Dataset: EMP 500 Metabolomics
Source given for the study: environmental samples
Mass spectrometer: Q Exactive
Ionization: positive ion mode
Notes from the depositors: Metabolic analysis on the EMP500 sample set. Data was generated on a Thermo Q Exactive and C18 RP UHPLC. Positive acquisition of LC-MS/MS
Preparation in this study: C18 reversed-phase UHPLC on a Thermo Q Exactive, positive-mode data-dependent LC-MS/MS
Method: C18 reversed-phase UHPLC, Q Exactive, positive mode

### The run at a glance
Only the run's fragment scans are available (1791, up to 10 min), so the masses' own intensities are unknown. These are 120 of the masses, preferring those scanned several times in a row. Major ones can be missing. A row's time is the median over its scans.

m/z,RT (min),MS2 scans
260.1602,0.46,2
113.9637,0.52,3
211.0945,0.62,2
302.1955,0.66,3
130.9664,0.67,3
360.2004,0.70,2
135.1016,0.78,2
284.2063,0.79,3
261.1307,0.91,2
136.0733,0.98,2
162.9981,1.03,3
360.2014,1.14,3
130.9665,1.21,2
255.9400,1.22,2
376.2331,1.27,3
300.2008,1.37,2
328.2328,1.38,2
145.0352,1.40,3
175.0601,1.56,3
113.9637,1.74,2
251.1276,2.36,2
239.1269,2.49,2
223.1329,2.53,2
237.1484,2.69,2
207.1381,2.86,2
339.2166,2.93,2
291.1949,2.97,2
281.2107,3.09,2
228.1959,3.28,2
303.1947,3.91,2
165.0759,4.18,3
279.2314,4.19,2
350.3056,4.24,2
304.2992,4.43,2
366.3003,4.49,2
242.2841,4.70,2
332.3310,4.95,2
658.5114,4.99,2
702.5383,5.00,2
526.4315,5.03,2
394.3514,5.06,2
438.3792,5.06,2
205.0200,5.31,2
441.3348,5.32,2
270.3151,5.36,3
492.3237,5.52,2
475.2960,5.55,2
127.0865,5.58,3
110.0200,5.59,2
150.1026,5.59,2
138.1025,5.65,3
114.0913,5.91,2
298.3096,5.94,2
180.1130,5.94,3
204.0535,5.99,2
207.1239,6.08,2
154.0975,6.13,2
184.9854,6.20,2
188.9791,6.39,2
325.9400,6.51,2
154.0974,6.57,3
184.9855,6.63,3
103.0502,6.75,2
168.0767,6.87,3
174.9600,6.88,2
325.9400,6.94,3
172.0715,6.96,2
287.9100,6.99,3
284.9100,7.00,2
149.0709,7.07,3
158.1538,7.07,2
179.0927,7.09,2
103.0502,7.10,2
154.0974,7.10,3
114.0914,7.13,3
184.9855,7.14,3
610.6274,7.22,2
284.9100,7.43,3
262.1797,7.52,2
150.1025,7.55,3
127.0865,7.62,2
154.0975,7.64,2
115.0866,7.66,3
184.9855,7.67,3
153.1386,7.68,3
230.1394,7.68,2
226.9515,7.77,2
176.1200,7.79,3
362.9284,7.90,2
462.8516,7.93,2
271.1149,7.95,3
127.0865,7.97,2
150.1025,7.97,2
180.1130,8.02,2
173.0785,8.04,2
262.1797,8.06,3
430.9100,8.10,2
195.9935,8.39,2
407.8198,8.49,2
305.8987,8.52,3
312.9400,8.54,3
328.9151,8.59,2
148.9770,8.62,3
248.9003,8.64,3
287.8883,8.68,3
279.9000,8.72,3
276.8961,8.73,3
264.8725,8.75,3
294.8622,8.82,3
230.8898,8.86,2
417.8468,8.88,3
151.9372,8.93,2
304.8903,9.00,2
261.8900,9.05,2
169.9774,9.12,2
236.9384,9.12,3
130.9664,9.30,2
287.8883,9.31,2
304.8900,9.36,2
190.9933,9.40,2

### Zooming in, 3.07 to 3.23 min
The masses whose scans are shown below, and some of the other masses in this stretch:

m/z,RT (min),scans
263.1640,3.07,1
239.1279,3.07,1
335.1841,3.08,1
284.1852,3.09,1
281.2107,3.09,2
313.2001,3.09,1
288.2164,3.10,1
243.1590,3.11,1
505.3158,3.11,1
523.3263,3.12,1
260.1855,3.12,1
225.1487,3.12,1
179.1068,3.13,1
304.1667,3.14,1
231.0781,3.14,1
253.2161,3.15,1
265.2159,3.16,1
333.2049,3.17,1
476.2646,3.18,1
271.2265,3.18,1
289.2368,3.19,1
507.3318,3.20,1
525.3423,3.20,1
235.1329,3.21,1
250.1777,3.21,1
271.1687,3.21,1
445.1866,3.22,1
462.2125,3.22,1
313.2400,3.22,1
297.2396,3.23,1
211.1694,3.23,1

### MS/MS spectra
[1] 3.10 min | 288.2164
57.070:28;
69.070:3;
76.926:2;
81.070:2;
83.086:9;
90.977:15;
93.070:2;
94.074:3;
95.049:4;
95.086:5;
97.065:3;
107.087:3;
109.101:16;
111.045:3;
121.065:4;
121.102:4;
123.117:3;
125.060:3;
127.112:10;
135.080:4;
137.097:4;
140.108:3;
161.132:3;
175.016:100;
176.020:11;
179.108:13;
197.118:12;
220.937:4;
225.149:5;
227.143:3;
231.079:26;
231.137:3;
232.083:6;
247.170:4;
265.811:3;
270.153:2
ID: Tentative composition C15H30NO4+. A better scan would help confirm this. Some main peaks are unassigned, so the spectrum may be mixed.

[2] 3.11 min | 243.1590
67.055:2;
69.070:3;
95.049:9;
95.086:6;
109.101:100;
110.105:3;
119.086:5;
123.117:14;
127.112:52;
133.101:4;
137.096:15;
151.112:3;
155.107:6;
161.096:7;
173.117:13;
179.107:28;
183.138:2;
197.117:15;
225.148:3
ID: C13H23O4+; most likely C13H22O4 as [M+H]+. No structure assigned.
Candidates for C13H22O4 [M+H]+, with the chance of each: CCOC(=O)CC12OC(CCC1C)C(C)(C)O2 0.05; ethyl 3-methyl-2-(6-oxoheptyl)oxirane-2-carboxylate, CCOC(=O)C1(CCCCCC(C)=O)OC1C 0.03; none of these 0.92
Peak formulas, by exact mass: 197.117 = C11H17O3+ (C2H6O lost); 179.107 = C11H15O2+; 173.117 = C9H17O3+ (C4H6O lost); 161.096 = C11H13O+; 155.107 = C9H15O2+ (C4H8O2 lost); 137.096 = C9H13O+; 133.101 = C10H13+; 127.112 = C8H15O+; 123.117 = C9H15+; 119.086 = C9H11+; 109.101 = C8H13+; 95.086 = C7H11+; 95.049 = C6H7O+

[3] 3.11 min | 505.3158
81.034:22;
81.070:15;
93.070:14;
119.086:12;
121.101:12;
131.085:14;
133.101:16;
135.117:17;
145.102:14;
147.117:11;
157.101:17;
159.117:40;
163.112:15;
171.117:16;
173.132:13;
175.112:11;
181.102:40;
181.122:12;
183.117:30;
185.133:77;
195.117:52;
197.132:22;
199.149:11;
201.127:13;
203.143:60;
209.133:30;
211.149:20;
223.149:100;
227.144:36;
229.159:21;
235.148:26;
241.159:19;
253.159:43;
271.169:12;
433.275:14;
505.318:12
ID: Composition C29H45O7+; not identified further.
Peak formulas, by exact mass: 505.318 = C29H45O7+ (precursor); 433.275 = C29H37O3+; 271.169 = C18H23O2+; 253.159 = C18H21O+; 241.159 = C17H21O+; 235.148 = C18H19+; 229.159 = C16H21O+; 227.144 = C16H19O+; 223.149 = C17H19+; 211.149 = C16H19+; 209.133 = C16H17+; 203.143 = C14H19O+; 201.127 = C14H17O+; 199.149 = C15H19+; 197.132 = C15H17+; 195.117 = C15H15+; 185.133 = C14H17+; 183.117 = C14H15+; 181.122 = C11H17O2+; 181.102 = C14H13+; 175.112 = C12H15O+; 173.132 = C13H17+; 171.117 = C13H15+; 163.112 = C11H15O+; 159.117 = C12H15+; 157.101 = C12H13+; 147.117 = C11H15+; 145.102 = C11H13+; 135.117 = C10H15+; 133.101 = C10H13+; 131.085 = C10H11+; 121.101 = C9H13+; 119.086 = C9H11+; 93.070 = C7H9+; 81.070 = C6H9+; 81.034 = C5H5O+

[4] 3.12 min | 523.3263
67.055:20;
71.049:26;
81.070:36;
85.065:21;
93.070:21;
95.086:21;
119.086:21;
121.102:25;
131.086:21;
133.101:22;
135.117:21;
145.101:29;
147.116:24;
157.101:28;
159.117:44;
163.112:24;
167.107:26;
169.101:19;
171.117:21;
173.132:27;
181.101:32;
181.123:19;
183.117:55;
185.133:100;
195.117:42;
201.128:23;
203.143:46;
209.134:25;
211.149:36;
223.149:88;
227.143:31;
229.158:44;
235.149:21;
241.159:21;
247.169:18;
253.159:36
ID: Tentative composition C29H47O8+.
Peak formulas, by exact mass: 253.159 = C18H21O+; 247.169 = C16H23O2+; 241.159 = C17H21O+; 235.149 = C18H19+; 229.158 = C16H21O+; 227.143 = C16H19O+; 223.149 = C17H19+; 211.149 = C16H19+; 203.143 = C14H19O+; 201.128 = C14H17O+; 195.117 = C15H15+; 185.133 = C14H17+; 183.117 = C14H15+; 181.123 = C11H17O2+; 181.101 = C14H13+; 173.132 = C13H17+; 171.117 = C13H15+; 169.101 = C13H13+; 167.107 = C10H15O2+; 163.112 = C11H15O+; 159.117 = C12H15+; 157.101 = C12H13+; 147.116 = C11H15+; 145.101 = C11H13+; 135.117 = C10H15+; 133.101 = C10H13+; 131.086 = C10H11+; 121.102 = C9H13+; 119.086 = C9H11+; 95.086 = C7H11+; 93.070 = C7H9+; 85.065 = C5H9O+; 81.070 = C6H9+; 71.049 = C4H7O+; 67.055 = C5H7+

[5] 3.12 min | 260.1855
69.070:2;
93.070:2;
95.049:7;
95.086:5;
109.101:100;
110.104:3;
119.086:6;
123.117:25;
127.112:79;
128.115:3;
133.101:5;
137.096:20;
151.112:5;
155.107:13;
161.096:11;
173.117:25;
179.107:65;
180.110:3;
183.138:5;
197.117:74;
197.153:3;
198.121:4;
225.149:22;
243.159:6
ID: Elutes with scan 2, and the two masses fit one molecule, C13H22O4, as [M+H]+ there and [M+NH4]+ here. That would make the ion C13H26NO4+.
Peak formulas, by exact mass: 243.159 = C13H23O4+ (NH3 lost); 225.149 = C13H21O3+ (H2O + NH3 lost); 197.117 = C11H17O3+; 183.138 = C11H19O2+ (C2H7NO2 lost); 179.107 = C11H15O2+; 173.117 = C9H17O3+ (C4H9NO lost); 161.096 = C11H13O+; 155.107 = C9H15O2+; 151.112 = C10H15O+; 137.096 = C9H13O+; 133.101 = C10H13+; 127.112 = C8H15O+; 123.117 = C9H15+; 119.086 = C9H11+; 109.101 = C8H13+; 95.086 = C7H11+; 95.049 = C6H7O+

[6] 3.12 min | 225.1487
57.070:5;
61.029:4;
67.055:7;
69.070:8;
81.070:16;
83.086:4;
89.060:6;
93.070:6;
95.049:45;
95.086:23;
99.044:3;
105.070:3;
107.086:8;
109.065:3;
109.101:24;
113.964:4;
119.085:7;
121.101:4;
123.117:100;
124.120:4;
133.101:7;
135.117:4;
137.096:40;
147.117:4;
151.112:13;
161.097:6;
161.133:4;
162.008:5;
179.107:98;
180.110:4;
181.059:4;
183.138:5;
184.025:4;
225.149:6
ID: Appears at about the same time as scan 2, and the two masses fit one molecule, C13H22O4, as [M+H]+ there and [M+H-H2O]+ here. The ion is then C13H21O3+.
Peak formulas, by exact mass: 225.149 = C13H21O3+ (precursor); 183.138 = C11H19O2+ (C2H2O lost); 179.107 = C11H15O2+ (C2H6O lost); 161.097 = C11H13O+; 151.112 = C10H15O+ (C3H6O2 lost); 137.096 = C9H13O+ (C4H8O2 lost); 133.101 = C10H13+ (C3H8O3 lost); 123.117 = C9H15+; 119.085 = C9H11+; 109.101 = C8H13+; 107.086 = C8H11+; 95.086 = C7H11+; 95.049 = C6H7O+; 93.070 = C7H9+; 81.070 = C6H9+; 69.070 = C5H9+; 67.055 = C5H7+; 61.029 = C2H5O2+; 57.070 = C4H9+

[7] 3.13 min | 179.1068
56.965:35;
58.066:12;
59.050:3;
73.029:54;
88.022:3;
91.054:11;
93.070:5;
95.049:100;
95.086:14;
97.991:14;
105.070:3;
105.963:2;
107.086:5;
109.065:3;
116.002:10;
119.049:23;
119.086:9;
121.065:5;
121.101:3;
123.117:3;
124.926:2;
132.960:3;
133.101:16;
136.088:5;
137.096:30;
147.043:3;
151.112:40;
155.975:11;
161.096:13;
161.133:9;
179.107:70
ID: Composition C11H15O2+; not identified further.
Peak formulas, by exact mass: 179.107 = C11H15O2+ (precursor); 161.096 = C11H13O+ (H2O lost); 151.112 = C10H15O+ (CO lost); 137.096 = C9H13O+ (C2H2O lost); 133.101 = C10H13+ (CH2O2 lost); 121.065 = C8H9O+ (C3H6O lost); 119.086 = C9H11+ (C2H4O2 lost); 119.049 = C8H7O+ (C3H8O lost); 107.086 = C8H11+ (C3H4O2 lost); 95.086 = C7H11+ (C4H4O2 lost); 95.049 = C6H7O+ (C5H8O lost); 93.070 = C7H9+ (C4H6O2 lost); 91.054 = C7H7+ (C4H8O2 lost); 73.029 = C3H5O2+

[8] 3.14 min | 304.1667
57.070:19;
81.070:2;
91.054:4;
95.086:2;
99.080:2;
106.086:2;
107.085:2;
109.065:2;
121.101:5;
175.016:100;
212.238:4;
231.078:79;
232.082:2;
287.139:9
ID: C14H27NO4P+; most likely C14H23O4P as [M+NH4]+. No structure assigned.
Candidates for C14H23O4P [M+NH4]+, with the chance of each: dibutyl phenyl phosphate, CCCCOP(=O)(OCCCC)Oc1ccccc1 0.10; (2,4-ditert-butylphenyl) dihydrogen phosphate, CC(C)(C)c1ccc(OP(=O)(O)O)c(C(C)(C)C)c1 0.09; (3,5-ditert-butylphenyl) dihydrogen phosphate, CC(C)(C)c1cc(OP(=O)(O)O)cc(C(C)(C)C)c1 0.05; none of these 0.76
Peak formulas, by exact mass: 231.078 = C10H16O4P+ (C4H11N lost); 175.016 = C6H8O4P+; 121.101 = C9H13+; 57.070 = C4H9+

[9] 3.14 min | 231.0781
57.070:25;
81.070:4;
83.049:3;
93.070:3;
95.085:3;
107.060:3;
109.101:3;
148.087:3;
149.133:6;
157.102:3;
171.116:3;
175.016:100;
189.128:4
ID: C10H16O4P+; most likely C10H15O4P as [M+H]+. No structure assigned.
Candidates for C10H15O4P [M+H]+, with the chance of each: (4-tert-butylphenyl) dihydrogen phosphate, CC(C)(C)c1ccc(OP(=O)(O)O)cc1 0.10; none of these 0.90
Peak formulas, by exact mass: 175.016 = C6H8O4P+ (C4H8 lost); 81.070 = C6H9+; 57.070 = C4H9+

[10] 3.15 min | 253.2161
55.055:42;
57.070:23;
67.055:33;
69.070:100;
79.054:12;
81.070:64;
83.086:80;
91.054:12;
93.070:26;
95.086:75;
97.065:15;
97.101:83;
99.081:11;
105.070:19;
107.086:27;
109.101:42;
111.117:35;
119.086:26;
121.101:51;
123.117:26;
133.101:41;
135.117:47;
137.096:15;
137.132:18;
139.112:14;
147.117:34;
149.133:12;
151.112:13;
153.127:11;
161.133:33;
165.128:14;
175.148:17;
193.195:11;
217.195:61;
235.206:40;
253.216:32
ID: Composition C16H29O2+; not identified further.
Peak formulas, by exact mass: 253.216 = C16H29O2+ (precursor); 235.206 = C16H27O+ (H2O lost); 217.195 = C16H25+ (2 H2O lost); 193.195 = C14H25+ (C2H4O2 lost); 175.148 = C13H19+; 165.128 = C11H17O+ (C5H12O lost); 153.127 = C10H17O+; 151.112 = C10H15O+; 149.133 = C11H17+; 139.112 = C9H15O+; 137.132 = C10H17+; 137.096 = C9H13O+; 135.117 = C10H15+; 133.101 = C10H13+; 123.117 = C9H15+; 121.101 = C9H13+; 119.086 = C9H11+; 111.117 = C8H15+; 109.101 = C8H13+; 107.086 = C8H11+; 105.070 = C8H9+; 99.081 = C6H11O+; 97.101 = C7H13+; 97.065 = C6H9O+; 95.086 = C7H11+; 93.070 = C7H9+; 91.054 = C7H7+; 83.086 = C6H11+; 81.070 = C6H9+; 79.054 = C6H7+; 69.070 = C5H9+; 67.055 = C5H7+; 57.070 = C4H9+; 55.055 = C4H7+

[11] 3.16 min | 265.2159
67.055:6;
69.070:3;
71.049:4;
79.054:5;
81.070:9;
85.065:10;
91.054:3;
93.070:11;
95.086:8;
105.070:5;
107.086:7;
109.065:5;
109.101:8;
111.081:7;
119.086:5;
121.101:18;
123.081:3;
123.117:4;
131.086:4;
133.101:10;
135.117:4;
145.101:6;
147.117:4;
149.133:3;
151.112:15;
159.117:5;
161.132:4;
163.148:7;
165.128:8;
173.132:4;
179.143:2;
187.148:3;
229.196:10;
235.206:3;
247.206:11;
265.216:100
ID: Composition C17H29O2+; not identified further.
Peak formulas, by exact mass: 265.216 = C17H29O2+ (precursor); 247.206 = C17H27O+ (H2O lost); 235.206 = C16H27O+ (CH2O lost); 229.196 = C17H25+ (2 H2O lost); 187.148 = C14H19+; 179.143 = C12H19O+ (C5H10O lost); 165.128 = C11H17O+; 163.148 = C12H19+; 161.132 = C12H17+; 151.112 = C10H15O+; 149.133 = C11H17+; 147.117 = C11H15+; 145.101 = C11H13+; 135.117 = C10H15+; 133.101 = C10H13+; 131.086 = C10H11+; 123.117 = C9H15+; 123.081 = C8H11O+; 121.101 = C9H13+; 119.086 = C9H11+; 111.081 = C7H11O+; 109.101 = C8H13+; 109.065 = C7H9O+; 107.086 = C8H11+; 105.070 = C8H9+; 95.086 = C7H11+; 93.070 = C7H9+; 91.054 = C7H7+; 85.065 = C5H9O+; 81.070 = C6H9+; 79.054 = C6H7+; 71.049 = C4H7O+; 69.070 = C5H9+; 67.055 = C5H7+

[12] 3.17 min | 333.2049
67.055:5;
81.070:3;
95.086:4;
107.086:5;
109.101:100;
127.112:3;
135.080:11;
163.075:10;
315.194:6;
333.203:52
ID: Candidate ion formulas, none certain: C20H29O4+ 0.85. If C20H29O4+: fragment formulas: 315.194 C20H27O3+, 163.075 C10H11O2+, 135.080 C9H11O+, 109.101 C8H13+, 107.086 C8H11+, 95.086 C7H11+, 67.055 C5H7+.

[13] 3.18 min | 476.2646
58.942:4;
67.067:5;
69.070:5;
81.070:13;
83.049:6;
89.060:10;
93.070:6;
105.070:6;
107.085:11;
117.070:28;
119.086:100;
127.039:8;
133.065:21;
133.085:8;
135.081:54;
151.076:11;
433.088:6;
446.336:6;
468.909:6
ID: Tentative composition C26H38NO7+. Another ion of the same compound would help confirm this.
Peak formulas, by exact mass: 151.076 = C9H11O2+; 135.081 = C9H11O+; 133.065 = C9H9O+; 127.039 = C6H7O3+; 119.086 = C9H11+; 117.070 = C9H9+; 107.085 = C8H11+; 105.070 = C8H9+; 93.070 = C7H9+; 83.049 = C5H7O+; 81.070 = C6H9+; 69.070 = C5H9+

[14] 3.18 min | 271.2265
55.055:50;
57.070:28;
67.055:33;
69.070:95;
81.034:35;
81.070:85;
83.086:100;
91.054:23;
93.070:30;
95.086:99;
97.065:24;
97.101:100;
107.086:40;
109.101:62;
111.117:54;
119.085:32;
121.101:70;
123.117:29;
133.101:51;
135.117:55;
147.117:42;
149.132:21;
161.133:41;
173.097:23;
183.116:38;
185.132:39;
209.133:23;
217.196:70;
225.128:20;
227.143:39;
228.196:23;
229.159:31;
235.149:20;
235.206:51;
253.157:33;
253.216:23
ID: Composition C16H31O3+; not identified further.
Peak formulas, by exact mass: 253.216 = C16H29O2+ (H2O lost); 235.206 = C16H27O+ (2 H2O lost); 217.196 = C16H25+ (3 H2O lost); 149.132 = C11H17+; 147.117 = C11H15+; 135.117 = C10H15+; 133.101 = C10H13+; 123.117 = C9H15+; 121.101 = C9H13+; 119.085 = C9H11+; 111.117 = C8H15+; 109.101 = C8H13+; 107.086 = C8H11+; 97.101 = C7H13+; 97.065 = C6H9O+; 95.086 = C7H11+; 93.070 = C7H9+; 91.054 = C7H7+; 83.086 = C6H11+; 81.070 = C6H9+; 81.034 = C5H5O+; 69.070 = C5H9+; 67.055 = C5H7+; 57.070 = C4H9+; 55.055 = C4H7+

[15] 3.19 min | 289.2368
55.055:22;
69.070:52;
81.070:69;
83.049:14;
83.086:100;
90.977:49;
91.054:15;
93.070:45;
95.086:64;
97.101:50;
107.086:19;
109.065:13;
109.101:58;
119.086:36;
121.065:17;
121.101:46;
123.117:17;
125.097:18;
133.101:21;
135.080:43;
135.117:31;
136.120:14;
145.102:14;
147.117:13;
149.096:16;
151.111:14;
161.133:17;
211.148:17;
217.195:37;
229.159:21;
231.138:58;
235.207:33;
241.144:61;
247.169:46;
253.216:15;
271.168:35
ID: C16H33O4+; most likely C16H32O4 as [M+H]+. No structure assigned.
Peak formulas, by exact mass: 253.216 = C16H29O2+ (2 H2O lost); 235.207 = C16H27O+ (3 H2O lost); 217.195 = C16H25+; 151.111 = C10H15O+; 149.096 = C10H13O+; 147.117 = C11H15+; 145.102 = C11H13+; 135.117 = C10H15+; 135.080 = C9H11O+; 133.101 = C10H13+; 125.097 = C8H13O+; 123.117 = C9H15+; 121.101 = C9H13+; 121.065 = C8H9O+; 119.086 = C9H11+; 109.101 = C8H13+; 109.065 = C7H9O+; 107.086 = C8H11+; 97.101 = C7H13+; 95.086 = C7H11+; 93.070 = C7H9+; 91.054 = C7H7+; 83.086 = C6H11+; 83.049 = C5H7O+; 81.070 = C6H9+; 69.070 = C5H9+; 55.055 = C4H7+

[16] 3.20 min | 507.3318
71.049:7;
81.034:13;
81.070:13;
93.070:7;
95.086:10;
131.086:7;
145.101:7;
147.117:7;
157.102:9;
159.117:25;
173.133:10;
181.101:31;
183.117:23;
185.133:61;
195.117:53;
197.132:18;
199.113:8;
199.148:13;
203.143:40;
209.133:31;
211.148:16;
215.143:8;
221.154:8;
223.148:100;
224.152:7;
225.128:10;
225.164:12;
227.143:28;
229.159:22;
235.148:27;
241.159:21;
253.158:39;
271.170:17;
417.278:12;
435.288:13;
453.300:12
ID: C29H47O7+; most likely C29H46O7 as [M+H]+. No structure assigned.
Peak formulas, by exact mass: 453.300 = C29H41O4+ (3 H2O lost); 435.288 = C29H39O3+; 417.278 = C29H37O2+; 271.170 = C18H23O2+; 253.158 = C18H21O+; 241.159 = C17H21O+; 235.148 = C18H19+; 229.159 = C16H21O+; 227.143 = C16H19O+; 225.164 = C17H21+; 225.128 = C16H17O+; 223.148 = C17H19+; 221.154 = C14H21O2+; 215.143 = C15H19O+; 211.148 = C16H19+; 209.133 = C16H17+; 203.143 = C14H19O+; 199.148 = C15H19+; 199.113 = C14H15O+; 197.132 = C15H17+; 195.117 = C15H15+; 185.133 = C14H17+; 183.117 = C14H15+; 181.101 = C14H13+; 173.133 = C13H17+; 159.117 = C12H15+; 157.102 = C12H13+; 147.117 = C11H15+; 145.101 = C11H13+; 131.086 = C10H11+; 95.086 = C7H11+; 93.070 = C7H9+; 81.070 = C6H9+; 81.034 = C5H5O+; 71.049 = C4H7O+

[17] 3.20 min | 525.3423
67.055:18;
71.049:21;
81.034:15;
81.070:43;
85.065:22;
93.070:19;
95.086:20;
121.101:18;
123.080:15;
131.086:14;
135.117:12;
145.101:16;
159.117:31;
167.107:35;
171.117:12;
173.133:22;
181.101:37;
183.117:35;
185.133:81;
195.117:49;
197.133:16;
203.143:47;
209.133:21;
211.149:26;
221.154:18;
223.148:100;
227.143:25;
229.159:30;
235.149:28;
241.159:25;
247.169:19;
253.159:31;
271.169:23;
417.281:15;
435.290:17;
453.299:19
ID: Tentative composition C29H49O8+.
Peak formulas, by exact mass: 453.299 = C29H41O4+; 435.290 = C29H39O3+; 271.169 = C18H23O2+; 253.159 = C18H21O+; 247.169 = C16H23O2+; 241.159 = C17H21O+; 235.149 = C18H19+; 229.159 = C16H21O+; 227.143 = C16H19O+; 223.148 = C17H19+; 221.154 = C14H21O2+; 211.149 = C16H19+; 209.133 = C16H17+; 203.143 = C14H19O+; 197.133 = C15H17+; 195.117 = C15H15+; 185.133 = C14H17+; 183.117 = C14H15+; 181.101 = C14H13+; 173.133 = C13H17+; 171.117 = C13H15+; 167.107 = C10H15O2+; 159.117 = C12H15+; 145.101 = C11H13+; 135.117 = C10H15+; 131.086 = C10H11+; 123.080 = C8H11O+; 121.101 = C9H13+; 95.086 = C7H11+; 93.070 = C7H9+; 85.065 = C5H9O+; 81.070 = C6H9+; 81.034 = C5H5O+; 71.049 = C4H7O+; 67.055 = C5H7+

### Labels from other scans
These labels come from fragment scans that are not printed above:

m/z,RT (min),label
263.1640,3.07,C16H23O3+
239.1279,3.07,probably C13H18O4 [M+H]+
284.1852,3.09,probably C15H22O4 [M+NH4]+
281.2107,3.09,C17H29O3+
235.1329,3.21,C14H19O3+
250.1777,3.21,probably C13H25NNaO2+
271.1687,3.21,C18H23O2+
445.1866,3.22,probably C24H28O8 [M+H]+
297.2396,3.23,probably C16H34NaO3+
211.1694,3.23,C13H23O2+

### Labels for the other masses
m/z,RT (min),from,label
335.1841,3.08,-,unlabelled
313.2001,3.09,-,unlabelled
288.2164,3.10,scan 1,tentatively C15H30NO4+ (the spectrum may be mixed)
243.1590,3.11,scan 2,probably C13H22O4 [M+H]+
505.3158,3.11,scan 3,C29H45O7+
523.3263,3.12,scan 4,tentatively C29H47O8+
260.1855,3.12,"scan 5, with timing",probably [M+NH4]+ of the molecule that gives 243.1590 (C13H22O4)
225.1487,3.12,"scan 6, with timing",probably [M+H-H2O]+ of the molecule that gives 243.1590 (C13H22O4)
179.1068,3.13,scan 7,C11H15O2+
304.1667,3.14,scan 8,probably C14H23O4P [M+NH4]+
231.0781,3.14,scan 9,probably C10H15O4P [M+H]+
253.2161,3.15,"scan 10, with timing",probably [M+H-2H2O]+ of the molecule that gives 289.2368 (C16H32O4)
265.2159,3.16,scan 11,C17H29O2+
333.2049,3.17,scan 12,unlabelled
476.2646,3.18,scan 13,tentatively C26H38NO7+
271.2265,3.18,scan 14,C16H31O3+
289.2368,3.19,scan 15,probably C16H32O4 [M+H]+
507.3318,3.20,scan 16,probably C29H46O7 [M+H]+
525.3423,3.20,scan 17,tentatively C29H49O8+
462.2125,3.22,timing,probably [M+NH4]+ of the molecule that gives 445.1866 (C24H28O8)
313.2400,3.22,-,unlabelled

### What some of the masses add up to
- At 3.11 min, 3 masses probably come from one molecule, C13H22O4: 243.1590 [M+H]+, 260.1855 [M+NH4]+ and 225.1487 [M+H-H2O]+.
- At 3.19 min, 2 masses probably come from one molecule, C16H32O4: 289.2368 [M+H]+ and 253.2161 [M+H-2H2O]+.
- At 3.22 min, 2 masses probably come from one molecule, C24H28O8: 445.1866 [M+H]+ and 462.2125 [M+NH4]+.